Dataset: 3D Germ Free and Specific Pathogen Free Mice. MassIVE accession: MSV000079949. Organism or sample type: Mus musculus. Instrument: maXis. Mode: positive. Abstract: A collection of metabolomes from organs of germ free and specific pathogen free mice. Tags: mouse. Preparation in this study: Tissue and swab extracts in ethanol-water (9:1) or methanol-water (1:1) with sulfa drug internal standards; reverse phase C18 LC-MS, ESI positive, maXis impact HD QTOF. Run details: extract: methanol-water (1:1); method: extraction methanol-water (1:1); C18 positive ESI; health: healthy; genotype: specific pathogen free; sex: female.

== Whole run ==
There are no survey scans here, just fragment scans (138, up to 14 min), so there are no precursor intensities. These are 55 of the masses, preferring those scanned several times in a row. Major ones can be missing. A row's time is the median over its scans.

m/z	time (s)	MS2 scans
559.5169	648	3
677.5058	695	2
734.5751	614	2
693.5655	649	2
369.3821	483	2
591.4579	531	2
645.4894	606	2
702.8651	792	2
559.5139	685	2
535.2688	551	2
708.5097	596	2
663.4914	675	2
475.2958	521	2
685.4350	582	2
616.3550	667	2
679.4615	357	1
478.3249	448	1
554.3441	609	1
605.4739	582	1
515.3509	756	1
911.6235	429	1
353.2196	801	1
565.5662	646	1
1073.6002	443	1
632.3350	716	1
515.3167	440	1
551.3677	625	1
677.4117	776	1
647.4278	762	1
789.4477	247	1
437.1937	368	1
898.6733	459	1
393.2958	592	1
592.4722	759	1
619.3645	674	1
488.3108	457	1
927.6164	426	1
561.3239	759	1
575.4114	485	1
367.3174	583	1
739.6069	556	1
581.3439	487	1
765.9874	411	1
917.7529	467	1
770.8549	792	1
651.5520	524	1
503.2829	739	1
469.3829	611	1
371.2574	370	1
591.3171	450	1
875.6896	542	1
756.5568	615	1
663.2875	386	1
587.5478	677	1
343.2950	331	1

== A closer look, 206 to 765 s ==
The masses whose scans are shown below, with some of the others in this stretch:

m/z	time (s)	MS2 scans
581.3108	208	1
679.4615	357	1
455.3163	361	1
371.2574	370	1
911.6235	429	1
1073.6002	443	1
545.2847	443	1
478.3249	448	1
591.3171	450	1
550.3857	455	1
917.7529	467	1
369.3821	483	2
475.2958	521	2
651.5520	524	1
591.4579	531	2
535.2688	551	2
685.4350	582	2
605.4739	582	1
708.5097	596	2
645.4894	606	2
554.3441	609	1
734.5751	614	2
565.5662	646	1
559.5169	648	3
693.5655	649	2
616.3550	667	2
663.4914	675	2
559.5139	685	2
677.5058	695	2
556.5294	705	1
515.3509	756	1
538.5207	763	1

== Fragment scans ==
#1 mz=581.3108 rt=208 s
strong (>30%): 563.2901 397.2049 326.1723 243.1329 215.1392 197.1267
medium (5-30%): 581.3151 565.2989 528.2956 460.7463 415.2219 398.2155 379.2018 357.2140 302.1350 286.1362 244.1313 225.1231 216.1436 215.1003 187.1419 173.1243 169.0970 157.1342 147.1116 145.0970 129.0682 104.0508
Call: By mass alone: 157.1342 C8H17N2O+, 145.0970 C6H13N2O2+.

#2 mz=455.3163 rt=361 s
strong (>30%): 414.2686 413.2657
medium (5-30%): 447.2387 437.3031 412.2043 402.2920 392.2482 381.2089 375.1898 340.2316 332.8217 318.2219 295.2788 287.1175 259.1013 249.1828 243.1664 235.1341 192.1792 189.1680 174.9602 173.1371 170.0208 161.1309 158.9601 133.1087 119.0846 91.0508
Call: Ion formula probably C29H43O4+. This scan alone may not settle the call. Much of the strong signal is not assigned to this ion.

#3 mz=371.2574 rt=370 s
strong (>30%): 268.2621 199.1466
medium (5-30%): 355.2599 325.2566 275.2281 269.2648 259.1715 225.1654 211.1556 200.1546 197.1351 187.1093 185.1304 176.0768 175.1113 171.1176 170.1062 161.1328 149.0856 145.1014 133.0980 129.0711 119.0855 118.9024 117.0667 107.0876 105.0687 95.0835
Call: Ion formula probably C24H35O3+. Much of the strong signal is not assigned to this ion.

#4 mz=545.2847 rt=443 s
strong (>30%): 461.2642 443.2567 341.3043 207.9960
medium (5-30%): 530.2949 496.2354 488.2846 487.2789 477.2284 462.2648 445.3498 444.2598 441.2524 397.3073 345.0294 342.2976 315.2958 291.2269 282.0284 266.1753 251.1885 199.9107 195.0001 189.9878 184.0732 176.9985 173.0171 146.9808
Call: Ion formula probably C25H47NaO9P+. Another ion of the same compound would help confirm this.
Peaks: 443.2567 = C23H40O6P+; 341.3043 = C21H41O3+; 146.9808 = C2H5NaO4P+

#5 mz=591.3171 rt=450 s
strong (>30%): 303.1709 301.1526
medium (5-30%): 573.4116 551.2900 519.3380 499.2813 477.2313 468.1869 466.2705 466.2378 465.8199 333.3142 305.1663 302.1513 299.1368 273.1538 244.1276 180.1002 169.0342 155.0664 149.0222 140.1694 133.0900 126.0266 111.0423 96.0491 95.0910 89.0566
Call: Ion formula probably C33H43N4O6+. Likely class: Tetrapyrroles and derivatives.
Peaks: 499.2813 = C28H39N2O6+ (C5H4N2 lost); 477.2313 = C30H29N4O2+; 466.2705 = C27H36N3O4+ (C6H7NO2 lost); 466.2378 = C31H32NO3+; 305.1663 = C20H21N2O+; 303.1709 = C17H23N2O3+; 301.1526 = C14H23NO6+•; 244.1276 = C10H18N3O4+; 155.0664 = C3H11N2O5+; 111.0423 = C4H5N3O+•

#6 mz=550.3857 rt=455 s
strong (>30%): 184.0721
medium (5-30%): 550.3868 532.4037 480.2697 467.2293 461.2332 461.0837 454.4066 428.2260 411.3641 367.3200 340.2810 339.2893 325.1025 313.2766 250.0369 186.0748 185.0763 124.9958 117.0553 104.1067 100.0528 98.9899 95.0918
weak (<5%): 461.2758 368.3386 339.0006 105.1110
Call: [M+H]+ of LPC 20:1, C28H56NO7P (rule-based lipid annotation). Double-bond position and branching are not determined.
Peaks: 550.3868 = C28H57NO7P+ (precursor); 367.3200 = C23H43O3+ (C5H14NO4P lost); 339.2893 = C21H39O3+; 117.0553 = C5H9O3+; 104.1067 = C5H14NO+

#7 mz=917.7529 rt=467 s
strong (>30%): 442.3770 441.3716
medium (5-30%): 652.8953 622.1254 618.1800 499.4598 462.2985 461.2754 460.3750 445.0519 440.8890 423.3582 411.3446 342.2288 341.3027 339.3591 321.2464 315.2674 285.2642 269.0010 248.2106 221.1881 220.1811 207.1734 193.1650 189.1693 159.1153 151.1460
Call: Ion formula probably C60H101O6+. This scan alone may not settle the call.

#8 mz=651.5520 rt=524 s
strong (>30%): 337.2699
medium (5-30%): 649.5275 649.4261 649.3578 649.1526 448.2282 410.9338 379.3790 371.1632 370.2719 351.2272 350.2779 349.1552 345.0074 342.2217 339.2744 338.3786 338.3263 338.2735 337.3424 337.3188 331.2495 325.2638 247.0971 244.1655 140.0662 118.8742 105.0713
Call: The ion is C38H76NaO6+. Another ion of the same compound would help confirm this.
Peaks: 337.2699 = C19H38NaO3+; 331.2495 = C18H35O5+

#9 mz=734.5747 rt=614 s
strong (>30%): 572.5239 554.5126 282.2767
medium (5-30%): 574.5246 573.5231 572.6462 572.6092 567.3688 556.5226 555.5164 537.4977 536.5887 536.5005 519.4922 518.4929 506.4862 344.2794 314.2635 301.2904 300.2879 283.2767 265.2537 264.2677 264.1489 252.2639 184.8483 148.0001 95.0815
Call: Likely formula C40H79NO10 ([M+H]+, ion C40H80NO10+). Likely class: Sphingolipids.
Peaks: 573.5231 = C38H69O3+; 572.5239 = C34H70NO5+ (C6H10O5 lost); 554.5126 = C34H68NO4+ (C6H12O6 lost); 536.5005 = C34H66NO3+ (C6H14O7 lost); 506.4862 = C37H62+•; 344.2794 = C19H38NO4+; 300.2879 = C18H38NO2+; 265.2537 = C18H33O+; 264.2677 = C18H34N+

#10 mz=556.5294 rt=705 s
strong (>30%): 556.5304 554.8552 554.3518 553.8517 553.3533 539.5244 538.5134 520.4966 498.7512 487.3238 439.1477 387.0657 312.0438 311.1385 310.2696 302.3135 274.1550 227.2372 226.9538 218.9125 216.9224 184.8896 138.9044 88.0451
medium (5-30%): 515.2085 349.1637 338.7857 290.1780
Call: Ion formula probably C34H70NO4+. Much of the strong signal is not assigned to this ion.

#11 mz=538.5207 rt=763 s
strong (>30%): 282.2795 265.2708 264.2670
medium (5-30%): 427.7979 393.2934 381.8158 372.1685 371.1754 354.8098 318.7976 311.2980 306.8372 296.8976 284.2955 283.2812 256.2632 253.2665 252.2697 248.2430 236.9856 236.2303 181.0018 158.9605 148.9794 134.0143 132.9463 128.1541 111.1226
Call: The fragments point to ceramide: Cer 18:1;O2/16:0, C34H67NO3, [M+H]+.
Peaks: 284.2955 = C18H38NO+; 282.2795 = C18H36NO+; 264.2670 = C18H34N+; 256.2632 = C16H34NO+; 252.2697 = C17H34N+

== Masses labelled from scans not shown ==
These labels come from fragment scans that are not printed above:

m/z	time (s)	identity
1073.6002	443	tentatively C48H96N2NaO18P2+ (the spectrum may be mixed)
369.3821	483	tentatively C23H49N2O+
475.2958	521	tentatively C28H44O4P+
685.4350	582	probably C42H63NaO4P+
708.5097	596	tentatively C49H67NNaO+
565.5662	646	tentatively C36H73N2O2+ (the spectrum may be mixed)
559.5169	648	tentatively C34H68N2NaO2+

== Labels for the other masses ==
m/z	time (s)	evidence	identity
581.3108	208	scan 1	unassigned
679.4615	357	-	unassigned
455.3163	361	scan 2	tentatively C29H43O4+ (the spectrum may be mixed)
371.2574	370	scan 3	tentatively C24H35O3+ (the spectrum may be mixed)
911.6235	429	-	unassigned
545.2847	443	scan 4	tentatively C25H47NaO9P+
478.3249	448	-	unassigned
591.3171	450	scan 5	tentatively C33H43N4O6+
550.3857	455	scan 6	LPC 20:1, C28H56NO7P [M+H]+
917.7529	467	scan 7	tentatively C60H101O6+
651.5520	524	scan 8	probably C38H76NaO6+
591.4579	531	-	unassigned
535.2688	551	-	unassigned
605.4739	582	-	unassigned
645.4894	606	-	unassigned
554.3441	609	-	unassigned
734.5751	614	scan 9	probably C40H79NO10 [M+H]+
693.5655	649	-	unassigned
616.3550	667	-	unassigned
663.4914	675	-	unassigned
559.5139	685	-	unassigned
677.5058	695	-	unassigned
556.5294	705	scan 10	tentatively C34H70NO4+ (the spectrum may be mixed)
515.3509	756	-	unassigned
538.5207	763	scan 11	Cer 18:1;O2/16:0, C34H67NO3 [M+H]+